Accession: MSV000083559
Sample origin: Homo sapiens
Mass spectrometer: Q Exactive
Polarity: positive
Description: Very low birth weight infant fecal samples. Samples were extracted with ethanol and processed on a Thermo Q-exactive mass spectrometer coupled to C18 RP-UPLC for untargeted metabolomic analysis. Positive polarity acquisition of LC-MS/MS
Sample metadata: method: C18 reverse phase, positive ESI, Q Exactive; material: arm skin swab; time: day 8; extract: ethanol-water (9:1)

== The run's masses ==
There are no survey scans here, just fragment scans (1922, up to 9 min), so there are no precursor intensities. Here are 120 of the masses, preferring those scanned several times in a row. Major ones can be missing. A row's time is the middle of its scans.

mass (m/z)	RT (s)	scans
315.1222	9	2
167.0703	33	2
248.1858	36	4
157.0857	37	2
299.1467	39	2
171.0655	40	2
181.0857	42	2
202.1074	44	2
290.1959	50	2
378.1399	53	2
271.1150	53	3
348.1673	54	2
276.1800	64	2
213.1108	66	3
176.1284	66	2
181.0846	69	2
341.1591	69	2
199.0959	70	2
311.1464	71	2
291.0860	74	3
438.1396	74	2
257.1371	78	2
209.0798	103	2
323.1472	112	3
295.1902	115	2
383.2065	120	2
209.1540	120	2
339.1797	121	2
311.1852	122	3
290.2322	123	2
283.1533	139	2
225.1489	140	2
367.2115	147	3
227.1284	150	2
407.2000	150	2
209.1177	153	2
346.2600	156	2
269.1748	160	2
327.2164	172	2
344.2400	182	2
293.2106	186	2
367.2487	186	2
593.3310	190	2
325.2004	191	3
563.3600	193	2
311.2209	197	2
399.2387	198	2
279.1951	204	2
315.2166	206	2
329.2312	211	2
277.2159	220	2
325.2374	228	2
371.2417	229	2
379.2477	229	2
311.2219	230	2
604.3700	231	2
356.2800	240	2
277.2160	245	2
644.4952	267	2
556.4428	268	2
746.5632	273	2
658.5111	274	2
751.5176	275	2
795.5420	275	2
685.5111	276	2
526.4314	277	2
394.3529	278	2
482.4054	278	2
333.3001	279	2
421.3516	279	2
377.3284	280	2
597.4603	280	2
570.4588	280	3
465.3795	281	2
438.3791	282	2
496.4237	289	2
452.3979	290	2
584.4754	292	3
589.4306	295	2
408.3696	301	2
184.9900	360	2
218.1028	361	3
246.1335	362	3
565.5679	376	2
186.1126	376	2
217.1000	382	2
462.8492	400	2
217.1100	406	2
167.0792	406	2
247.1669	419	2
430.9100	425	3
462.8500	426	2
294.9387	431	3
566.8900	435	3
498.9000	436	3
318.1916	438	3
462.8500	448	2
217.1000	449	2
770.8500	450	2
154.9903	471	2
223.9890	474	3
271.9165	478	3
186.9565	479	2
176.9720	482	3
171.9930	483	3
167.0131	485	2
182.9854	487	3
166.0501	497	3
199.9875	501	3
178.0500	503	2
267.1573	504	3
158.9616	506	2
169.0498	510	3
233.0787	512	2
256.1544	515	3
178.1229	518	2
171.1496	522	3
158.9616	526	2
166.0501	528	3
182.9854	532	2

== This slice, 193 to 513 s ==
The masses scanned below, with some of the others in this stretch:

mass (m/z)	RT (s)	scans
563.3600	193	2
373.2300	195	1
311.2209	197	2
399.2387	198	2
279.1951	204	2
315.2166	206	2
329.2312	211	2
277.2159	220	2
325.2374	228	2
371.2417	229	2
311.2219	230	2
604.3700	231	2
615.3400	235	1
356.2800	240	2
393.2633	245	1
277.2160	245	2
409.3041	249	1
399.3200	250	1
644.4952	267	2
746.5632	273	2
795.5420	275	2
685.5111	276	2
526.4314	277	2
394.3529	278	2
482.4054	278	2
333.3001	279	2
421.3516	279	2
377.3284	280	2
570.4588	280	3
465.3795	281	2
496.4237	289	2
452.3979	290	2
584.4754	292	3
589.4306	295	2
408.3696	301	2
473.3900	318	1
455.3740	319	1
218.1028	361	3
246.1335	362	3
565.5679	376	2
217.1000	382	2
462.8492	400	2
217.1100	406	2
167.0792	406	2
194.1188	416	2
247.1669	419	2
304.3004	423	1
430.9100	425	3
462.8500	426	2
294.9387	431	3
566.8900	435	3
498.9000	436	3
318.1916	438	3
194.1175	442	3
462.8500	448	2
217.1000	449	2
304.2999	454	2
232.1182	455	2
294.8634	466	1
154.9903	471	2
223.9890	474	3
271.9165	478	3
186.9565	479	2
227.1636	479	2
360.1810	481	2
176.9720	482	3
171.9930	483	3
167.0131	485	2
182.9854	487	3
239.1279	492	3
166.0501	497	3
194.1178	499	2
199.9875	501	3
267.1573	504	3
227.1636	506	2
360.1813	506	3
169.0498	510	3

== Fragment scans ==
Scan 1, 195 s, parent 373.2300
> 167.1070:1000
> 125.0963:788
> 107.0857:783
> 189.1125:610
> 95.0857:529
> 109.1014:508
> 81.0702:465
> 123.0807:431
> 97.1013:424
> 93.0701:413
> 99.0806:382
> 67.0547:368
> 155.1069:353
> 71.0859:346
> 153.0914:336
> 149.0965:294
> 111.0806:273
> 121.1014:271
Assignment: Fragments with one fitting formula: 109.1014 C8H13+, 107.0857 C8H11+, 97.1013 C7H13+, 95.0857 C7H11+, 81.0702 C6H9+.

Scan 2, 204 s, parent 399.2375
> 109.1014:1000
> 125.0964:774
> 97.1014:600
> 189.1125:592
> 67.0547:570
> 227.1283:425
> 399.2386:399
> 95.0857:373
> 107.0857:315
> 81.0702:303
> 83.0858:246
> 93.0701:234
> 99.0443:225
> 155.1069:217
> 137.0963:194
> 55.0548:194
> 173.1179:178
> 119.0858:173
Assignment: Composition C21H35O7+; not identified further.

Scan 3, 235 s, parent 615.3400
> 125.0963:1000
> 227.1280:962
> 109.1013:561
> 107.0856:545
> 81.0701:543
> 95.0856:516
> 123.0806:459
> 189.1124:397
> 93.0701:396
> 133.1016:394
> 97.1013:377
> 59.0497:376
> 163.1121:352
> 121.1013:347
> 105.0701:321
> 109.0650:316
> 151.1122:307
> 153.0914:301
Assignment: Fragments with one fitting formula: 109.1013 C8H13+, 107.0856 C8H11+, 95.0856 C7H11+, 93.0701 C7H9+, 81.0701 C6H9+. Ranked ion formulas (unconfirmed): C31H51O12+, score 0.13.

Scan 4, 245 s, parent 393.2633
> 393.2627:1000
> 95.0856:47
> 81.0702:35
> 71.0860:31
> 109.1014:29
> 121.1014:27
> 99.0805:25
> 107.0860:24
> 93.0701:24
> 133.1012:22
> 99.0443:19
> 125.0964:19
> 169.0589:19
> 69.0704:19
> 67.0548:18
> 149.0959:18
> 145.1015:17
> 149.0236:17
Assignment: Best ion formula, uncertain: C23H37O5+.

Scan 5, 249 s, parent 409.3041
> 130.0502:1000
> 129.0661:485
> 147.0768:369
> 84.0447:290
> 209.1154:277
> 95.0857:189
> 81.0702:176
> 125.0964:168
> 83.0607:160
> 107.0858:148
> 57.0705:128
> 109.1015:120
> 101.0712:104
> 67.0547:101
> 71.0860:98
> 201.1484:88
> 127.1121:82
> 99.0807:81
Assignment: C23H41N2O4+; most likely C23H40N2O4 as [M+H]+. No structure assigned.

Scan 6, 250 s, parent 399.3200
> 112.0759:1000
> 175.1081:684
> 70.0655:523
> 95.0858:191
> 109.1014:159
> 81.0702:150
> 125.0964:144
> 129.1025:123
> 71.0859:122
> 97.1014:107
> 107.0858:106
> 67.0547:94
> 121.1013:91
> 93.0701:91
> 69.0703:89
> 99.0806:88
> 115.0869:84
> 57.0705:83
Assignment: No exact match. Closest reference: a known compound, CCCCCCCCCCCCCCCC(=O)NCCCC(NC(C)=O)C(=O)O ([M+H]+ 413.3374), shifted by -14.0157 (-CH2). So [M+H]+ of C22H42N2O4. Reads as one CH2 fewer (demethylated form or lower homolog). The formula is firmer than the structure.

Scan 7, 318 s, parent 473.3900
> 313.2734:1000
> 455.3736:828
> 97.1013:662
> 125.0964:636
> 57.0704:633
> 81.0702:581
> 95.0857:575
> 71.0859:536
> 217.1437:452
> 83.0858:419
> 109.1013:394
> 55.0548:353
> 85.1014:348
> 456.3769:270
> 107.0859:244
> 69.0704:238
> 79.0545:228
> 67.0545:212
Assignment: Fragments with one fitting formula: 97.1013 C7H13+, 95.0857 C7H11+, 81.0702 C6H9+, 71.0859 C5H11+, 57.0704 C4H9+.

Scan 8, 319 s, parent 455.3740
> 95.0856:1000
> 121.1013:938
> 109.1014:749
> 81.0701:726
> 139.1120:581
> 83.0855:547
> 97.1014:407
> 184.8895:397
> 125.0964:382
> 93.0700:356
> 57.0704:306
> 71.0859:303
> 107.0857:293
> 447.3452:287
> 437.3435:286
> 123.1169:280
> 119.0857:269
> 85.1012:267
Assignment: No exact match. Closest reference: MG 24:1 ([M+H]+ 441.3938), shifted by +13.9793 (+O -H2). Formula C27H50O5, [M+H]+. Treat the relationship as a lead only.

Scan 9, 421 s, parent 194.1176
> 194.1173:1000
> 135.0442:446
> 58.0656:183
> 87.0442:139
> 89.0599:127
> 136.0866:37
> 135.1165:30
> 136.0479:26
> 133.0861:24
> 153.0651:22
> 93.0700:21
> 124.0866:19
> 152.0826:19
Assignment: Composition C11H16NO2+; not identified further.
Possible structures for C11H16NO2 [M]+ (probability): 35% (4-carboxyphenyl)methyl-trimethylazanium, C[N+](C)(C)Cc1ccc(C(=O)O)cc1 | 65% other

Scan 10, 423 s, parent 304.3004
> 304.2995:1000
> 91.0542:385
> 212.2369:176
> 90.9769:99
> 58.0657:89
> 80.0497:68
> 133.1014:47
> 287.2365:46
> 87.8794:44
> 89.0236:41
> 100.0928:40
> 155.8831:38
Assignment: Benzododecinium, CCCCCCCCCCCC[N+](C)(C)Cc1ccccc1 or a close isomer (C21H38N, [M]+). Class: Benzene and substituted derivatives.
Possible structures for C21H38N [M]+ (probability): 46% Benzododecinium, CCCCCCCCCCCC[N+](C)(C)Cc1ccccc1 | 54% other

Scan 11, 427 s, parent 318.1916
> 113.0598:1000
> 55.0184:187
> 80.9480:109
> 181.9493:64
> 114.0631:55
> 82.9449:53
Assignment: C15H28NO6+; most likely C15H24O6 as [M+NH4]+. No structure assigned.
Possible structures for C15H24O6 [M+NH4]+ (probability): 40% 2-[2-(2-prop-2-enoyloxypropoxy)propoxy]propyl prop-2-enoate, C=CC(=O)OCC(C)OCC(C)OCC(C)OC(=O)C=C | 13% C=CC(=O)OCC(C)OCC(C)OC(C)COC(=O)C=C | 8% C=CC(=O)OC(C)COCC(C)OCC(C)OC(=O)C=C | 3% C=CC(=O)OCC(C)OC(C)COCC(C)OC(=O)C=C | 3% 3-[3-(3-prop-2-enoyloxypropoxy)propoxy]propyl prop-2-enoate, C=CC(=O)OCCCOCCCOCCCOC(=O)C=C | 33% other

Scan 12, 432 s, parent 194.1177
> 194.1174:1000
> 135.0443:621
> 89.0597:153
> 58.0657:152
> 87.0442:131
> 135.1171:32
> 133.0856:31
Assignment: Composition C11H16NO2+; not identified further.
Possible structures for C11H16NO2 [M]+ (probability): 15% (4-carboxyphenyl)methyl-trimethylazanium, C[N+](C)(C)Cc1ccc(C(=O)O)cc1 | 85% other

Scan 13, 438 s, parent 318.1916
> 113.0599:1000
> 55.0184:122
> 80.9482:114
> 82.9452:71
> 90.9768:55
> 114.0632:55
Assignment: C15H28NO6+; most likely C15H24O6 as [M+NH4]+. No structure assigned.
Possible structures for C15H24O6 [M+NH4]+ (probability): 40% 2-[2-(2-prop-2-enoyloxypropoxy)propoxy]propyl prop-2-enoate, C=CC(=O)OCC(C)OCC(C)OCC(C)OC(=O)C=C | 13% C=CC(=O)OCC(C)OCC(C)OC(C)COC(=O)C=C | 8% C=CC(=O)OC(C)COCC(C)OCC(C)OC(=O)C=C | 3% C=CC(=O)OCC(C)OC(C)COCC(C)OC(=O)C=C | 3% 3-[3-(3-prop-2-enoyloxypropoxy)propoxy]propyl prop-2-enoate, C=CC(=O)OCCCOCCCOCCCOC(=O)C=C | 33% other

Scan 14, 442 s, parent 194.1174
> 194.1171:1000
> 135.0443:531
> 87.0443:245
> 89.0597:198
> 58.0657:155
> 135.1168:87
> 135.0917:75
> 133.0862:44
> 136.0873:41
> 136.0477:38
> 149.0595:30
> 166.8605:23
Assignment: Composition C11H16NO2+; not identified further.
Possible structures for C11H16NO2 [M]+ (probability): 15% (4-carboxyphenyl)methyl-trimethylazanium, C[N+](C)(C)Cc1ccc(C(=O)O)cc1 | 85% other

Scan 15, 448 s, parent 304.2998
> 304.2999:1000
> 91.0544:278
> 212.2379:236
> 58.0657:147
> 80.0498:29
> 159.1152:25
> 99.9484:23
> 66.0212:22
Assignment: Benzododecinium, CCCCCCCCCCCC[N+](C)(C)Cc1ccccc1 or a close isomer (C21H38N, [M]+).
Possible structures for C21H38N [M]+ (probability): 48% Benzododecinium, CCCCCCCCCCCC[N+](C)(C)Cc1ccccc1 | 52% other

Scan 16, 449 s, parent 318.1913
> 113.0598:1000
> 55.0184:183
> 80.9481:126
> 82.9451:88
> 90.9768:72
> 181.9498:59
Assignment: C15H28NO6+; most likely C15H24O6 as [M+NH4]+. No structure assigned.
Possible structures for C15H24O6 [M+NH4]+ (probability): 40% 2-[2-(2-prop-2-enoyloxypropoxy)propoxy]propyl prop-2-enoate, C=CC(=O)OCC(C)OCC(C)OCC(C)OC(=O)C=C | 13% C=CC(=O)OCC(C)OCC(C)OC(C)COC(=O)C=C | 8% C=CC(=O)OC(C)COCC(C)OCC(C)OC(=O)C=C | 3% C=CC(=O)OCC(C)OC(C)COCC(C)OC(=O)C=C | 3% 3-[3-(3-prop-2-enoyloxypropoxy)propoxy]propyl prop-2-enoate, C=CC(=O)OCCCOCCCOCCCOC(=O)C=C | 33% other

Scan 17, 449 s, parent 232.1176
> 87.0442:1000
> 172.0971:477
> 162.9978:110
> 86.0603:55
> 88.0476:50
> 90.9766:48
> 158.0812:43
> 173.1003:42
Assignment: C10H18NO5+; most likely C10H17NO5 as [M+H]+. No structure assigned.
Possible structures for C10H17NO5 [M+H]+ (probability): 35% 2-[acetyl(2-acetyloxyethyl)amino]ethyl acetate, CC(=O)OCCN(CCOC(C)=O)C(C)=O | 65% other

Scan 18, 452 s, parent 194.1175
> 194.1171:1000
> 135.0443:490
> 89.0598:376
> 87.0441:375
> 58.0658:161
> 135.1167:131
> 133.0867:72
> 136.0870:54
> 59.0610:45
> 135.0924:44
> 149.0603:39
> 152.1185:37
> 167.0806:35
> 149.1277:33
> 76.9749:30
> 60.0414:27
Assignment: Composition C11H16NO2+; not identified further.
Possible structures (probability): 22% (3-carboxyphenyl)methyl-trimethylazanium, C[N+](C)(C)Cc1cccc(C(=O)O)c1 as [M]+ | 17% (4-carboxyphenyl)methyl-trimethylazanium, C[N+](C)(C)Cc1ccc(C(=O)O)cc1 as [M]+ | 11% 1,3-Benzodioxolylbutanamine, CCC(N)Cc1ccc2c(c1)OCO2 as [M+H]+ | 3% C[N+](C)(C)CC(=O)c1ccc(O)cc1 as [M]+ (in silico) | 47% other

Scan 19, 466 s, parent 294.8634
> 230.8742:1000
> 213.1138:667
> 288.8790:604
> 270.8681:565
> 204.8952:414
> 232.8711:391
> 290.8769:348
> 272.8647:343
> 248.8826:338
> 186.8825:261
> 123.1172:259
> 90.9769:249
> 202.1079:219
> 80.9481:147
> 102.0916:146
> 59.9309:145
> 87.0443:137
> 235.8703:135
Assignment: Fragments with one fitting formula: 87.0443 C4H7O2+.

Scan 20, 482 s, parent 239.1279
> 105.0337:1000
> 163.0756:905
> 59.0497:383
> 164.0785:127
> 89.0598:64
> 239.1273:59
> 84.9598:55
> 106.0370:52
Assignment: C13H19O4+; most likely C13H18O4 as [M+H]+. No structure assigned.
Possible structures for C13H18O4 [M+H]+ (probability): 14% 2-[2-(2-methoxyethoxy)ethoxy]-1-phenylethanone, COCCOCCOCC(=O)c1ccccc1 | 9% 1-(2-hydroxypropoxy)propan-2-yl benzoate, CC(O)COCC(C)OC(=O)c1ccccc1 | 77% other

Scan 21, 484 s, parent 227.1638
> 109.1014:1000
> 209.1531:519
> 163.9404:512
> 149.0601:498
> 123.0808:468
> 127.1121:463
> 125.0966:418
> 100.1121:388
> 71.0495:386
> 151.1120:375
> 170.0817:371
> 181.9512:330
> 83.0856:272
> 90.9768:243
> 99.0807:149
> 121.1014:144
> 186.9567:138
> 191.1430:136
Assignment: Composition C13H23O3+; not identified further.

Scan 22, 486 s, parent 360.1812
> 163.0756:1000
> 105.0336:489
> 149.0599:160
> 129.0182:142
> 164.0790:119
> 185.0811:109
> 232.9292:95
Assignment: C20H26NO5+; most likely C20H22O5 as [M+NH4]+. No structure assigned.

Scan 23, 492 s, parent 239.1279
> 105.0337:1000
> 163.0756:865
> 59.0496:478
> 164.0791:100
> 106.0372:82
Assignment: C13H19O4+; most likely C13H18O4 as [M+H]+. No structure assigned.
Possible structures for C13H18O4 [M+H]+ (probability): 14% 2-[2-(2-methoxyethoxy)ethoxy]-1-phenylethanone, COCCOCCOCC(=O)c1ccccc1 | 9% 1-(2-hydroxypropoxy)propan-2-yl benzoate, CC(O)COCC(C)OC(=O)c1ccccc1 | 77% other

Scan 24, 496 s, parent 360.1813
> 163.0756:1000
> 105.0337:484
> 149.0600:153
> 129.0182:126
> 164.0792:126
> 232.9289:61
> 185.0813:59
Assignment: C20H26NO5+; most likely C20H22O5 as [M+NH4]+. No structure assigned.

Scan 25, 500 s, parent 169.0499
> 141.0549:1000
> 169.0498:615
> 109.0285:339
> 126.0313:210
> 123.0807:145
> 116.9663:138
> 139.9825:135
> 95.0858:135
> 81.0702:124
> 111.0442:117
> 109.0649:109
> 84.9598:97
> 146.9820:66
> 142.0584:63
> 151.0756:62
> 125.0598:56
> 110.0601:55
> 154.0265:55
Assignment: C8H9O4+; most likely C8H8O4 as [M+H]+. No structure assigned.

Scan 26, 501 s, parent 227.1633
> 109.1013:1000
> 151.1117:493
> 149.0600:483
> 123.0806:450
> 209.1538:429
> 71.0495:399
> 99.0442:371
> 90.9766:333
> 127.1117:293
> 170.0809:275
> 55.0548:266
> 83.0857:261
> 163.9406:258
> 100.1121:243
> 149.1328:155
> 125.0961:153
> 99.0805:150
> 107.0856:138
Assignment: C13H23O3+; most likely C13H22O3 as [M+H]+. No structure assigned.

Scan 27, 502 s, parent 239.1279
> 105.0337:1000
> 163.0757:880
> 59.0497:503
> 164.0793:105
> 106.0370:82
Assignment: C13H19O4+; most likely C13H18O4 as [M+H]+. No structure assigned.
Possible structures for C13H18O4 [M+H]+ (probability): 14% 2-[2-(2-methoxyethoxy)ethoxy]-1-phenylethanone, COCCOCCOCC(=O)c1ccccc1 | 9% 1-(2-hydroxypropoxy)propan-2-yl benzoate, CC(O)COCC(C)OC(=O)c1ccccc1 | 77% other

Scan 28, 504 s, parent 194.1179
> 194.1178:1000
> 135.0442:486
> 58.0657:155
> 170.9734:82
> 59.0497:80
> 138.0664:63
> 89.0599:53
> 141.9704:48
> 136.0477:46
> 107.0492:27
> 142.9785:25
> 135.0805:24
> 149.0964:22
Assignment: Composition C11H16NO2+; not identified further.
Possible structures (probability): 6% 4-[2-(methylamino)propyl]benzoic acid, CNC(C)Cc1ccc(C(=O)O)cc1 as [M+H]+ | 6% 3,4-Methylenedioxy-N-methylamphetamine (MDMA), CNC(C)Cc1ccc2c(c1)OCO2 as [M+H]+ | 5% (4-carboxyphenyl)methyl-trimethylazanium, C[N+](C)(C)Cc1ccc(C(=O)O)cc1 as [M]+ | 83% other

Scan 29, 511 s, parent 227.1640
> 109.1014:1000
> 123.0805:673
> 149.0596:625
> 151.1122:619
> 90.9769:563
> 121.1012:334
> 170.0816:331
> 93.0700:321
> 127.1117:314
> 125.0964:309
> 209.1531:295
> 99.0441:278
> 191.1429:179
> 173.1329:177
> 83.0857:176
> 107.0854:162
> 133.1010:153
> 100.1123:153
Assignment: C13H23O3+; most likely C13H22O3 as [M+H]+. No structure assigned.

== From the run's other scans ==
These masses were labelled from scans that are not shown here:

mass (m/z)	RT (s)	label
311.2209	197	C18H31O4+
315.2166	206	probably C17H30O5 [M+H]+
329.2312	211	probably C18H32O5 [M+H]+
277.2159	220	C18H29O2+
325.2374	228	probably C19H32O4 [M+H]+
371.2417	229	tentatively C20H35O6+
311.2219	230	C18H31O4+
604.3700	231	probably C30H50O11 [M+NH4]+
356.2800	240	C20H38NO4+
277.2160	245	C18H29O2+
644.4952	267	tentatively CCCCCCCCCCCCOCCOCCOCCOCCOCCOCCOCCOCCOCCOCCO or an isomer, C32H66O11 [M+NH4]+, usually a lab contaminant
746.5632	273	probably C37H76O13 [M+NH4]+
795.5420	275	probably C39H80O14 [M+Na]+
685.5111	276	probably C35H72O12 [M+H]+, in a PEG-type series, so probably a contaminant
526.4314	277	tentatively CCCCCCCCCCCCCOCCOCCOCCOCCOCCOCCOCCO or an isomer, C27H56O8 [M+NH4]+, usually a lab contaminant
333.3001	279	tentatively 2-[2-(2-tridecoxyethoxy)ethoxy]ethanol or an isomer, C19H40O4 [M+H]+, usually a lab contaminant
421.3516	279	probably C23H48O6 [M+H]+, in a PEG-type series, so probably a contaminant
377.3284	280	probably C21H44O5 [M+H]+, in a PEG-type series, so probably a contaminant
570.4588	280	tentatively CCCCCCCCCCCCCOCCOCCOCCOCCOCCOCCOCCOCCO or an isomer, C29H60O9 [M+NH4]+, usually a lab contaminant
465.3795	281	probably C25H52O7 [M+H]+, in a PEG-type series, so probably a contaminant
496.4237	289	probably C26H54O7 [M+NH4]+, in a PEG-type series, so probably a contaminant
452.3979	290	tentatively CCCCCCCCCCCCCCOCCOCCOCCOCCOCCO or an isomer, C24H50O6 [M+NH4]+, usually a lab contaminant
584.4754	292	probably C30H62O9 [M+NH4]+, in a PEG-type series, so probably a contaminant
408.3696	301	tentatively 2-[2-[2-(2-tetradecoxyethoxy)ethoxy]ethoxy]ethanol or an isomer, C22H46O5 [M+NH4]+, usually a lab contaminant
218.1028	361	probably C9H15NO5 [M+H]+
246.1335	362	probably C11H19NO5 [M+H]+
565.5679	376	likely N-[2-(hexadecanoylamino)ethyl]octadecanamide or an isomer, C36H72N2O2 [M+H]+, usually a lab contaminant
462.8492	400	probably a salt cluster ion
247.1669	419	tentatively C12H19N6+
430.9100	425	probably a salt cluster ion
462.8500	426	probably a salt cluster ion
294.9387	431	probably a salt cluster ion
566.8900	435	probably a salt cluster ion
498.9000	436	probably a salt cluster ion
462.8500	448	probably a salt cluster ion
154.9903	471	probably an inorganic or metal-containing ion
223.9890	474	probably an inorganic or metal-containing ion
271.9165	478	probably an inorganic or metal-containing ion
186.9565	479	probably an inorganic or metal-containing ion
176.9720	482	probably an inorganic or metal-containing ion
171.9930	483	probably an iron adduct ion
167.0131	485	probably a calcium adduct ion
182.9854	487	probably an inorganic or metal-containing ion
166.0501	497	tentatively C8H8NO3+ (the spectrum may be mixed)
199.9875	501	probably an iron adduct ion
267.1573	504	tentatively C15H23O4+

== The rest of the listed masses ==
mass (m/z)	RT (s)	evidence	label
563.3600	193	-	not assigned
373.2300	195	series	likely an ethoxylated polymer, one of a series with steps of C2H4O
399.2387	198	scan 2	C21H35O7+
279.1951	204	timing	probably [M+H-2H2O]+ of the molecule that gives 315.2166 (C17H30O5)
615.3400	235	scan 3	not assigned
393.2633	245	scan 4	tentatively C23H37O5+
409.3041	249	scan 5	probably C23H40N2O4 [M+H]+
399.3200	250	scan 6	probably C22H42N2O4 [M+H]+
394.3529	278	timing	probably [M+NH4]+ of the molecule that gives 377.3284 (C21H44O5), in a PEG-type series, so probably a contaminant
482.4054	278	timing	probably [M+NH4]+ of the molecule that gives 465.3795 (C25H52O7), in a PEG-type series, so probably a contaminant
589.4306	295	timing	probably [M+Na]+ of the molecule that gives 584.4754 (C30H62O9), in a PEG-type series, so probably a contaminant
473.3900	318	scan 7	not assigned
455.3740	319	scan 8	probably C27H50O5 [M+H]+
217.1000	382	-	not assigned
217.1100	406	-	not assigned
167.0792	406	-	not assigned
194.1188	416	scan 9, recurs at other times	C11H16NO2+ (perhaps background, or a peak's tail)
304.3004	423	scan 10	Benzododecinium or an isomer, C21H38N [M]+, usually a lab contaminant
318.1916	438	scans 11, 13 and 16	probably C15H24O6 [M+NH4]+
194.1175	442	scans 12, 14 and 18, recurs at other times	C11H16NO2+ (perhaps background, or a peak's tail)
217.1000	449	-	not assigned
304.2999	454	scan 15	Benzododecinium or an isomer, C21H38N [M]+, usually a lab contaminant
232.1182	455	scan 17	probably C10H17NO5 [M+H]+
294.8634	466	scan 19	not assigned
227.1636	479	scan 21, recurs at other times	C13H23O3+ (perhaps background, or a peak's tail)
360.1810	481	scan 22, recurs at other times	probably C20H22O5 [M+NH4]+ (perhaps background, or a peak's tail)
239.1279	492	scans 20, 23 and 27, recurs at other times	probably C13H18O4 [M+H]+ (perhaps background, or a peak's tail)
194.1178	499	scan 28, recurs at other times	C11H16NO2+ (perhaps background, or a peak's tail)
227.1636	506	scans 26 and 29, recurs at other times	probably C13H22O3 [M+H]+ (perhaps background, or a peak's tail)
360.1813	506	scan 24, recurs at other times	probably C20H22O5 [M+NH4]+ (perhaps background, or a peak's tail)
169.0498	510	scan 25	probably C8H8O4 [M+H]+

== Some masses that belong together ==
- At 206 s, 2 masses probably come from one molecule, C17H30O5: 315.2166 [M+H]+ and 279.1951 [M+H-2H2O]+.
- At 280 s, 2 masses probably come from one molecule, C21H44O5, in a PEG-type series, so probably a contaminant: 377.3284 [M+H]+ and 394.3529 [M+NH4]+.
- At 281 s, 2 masses probably come from one molecule, C25H52O7, in a PEG-type series, so probably a contaminant: 465.3795 [M+H]+ and 482.4054 [M+NH4]+.
- At 292 s, 2 masses probably come from one molecule, C30H62O9, in a PEG-type series, so probably a contaminant: 584.4754 [M+NH4]+ and 589.4306 [M+Na]+.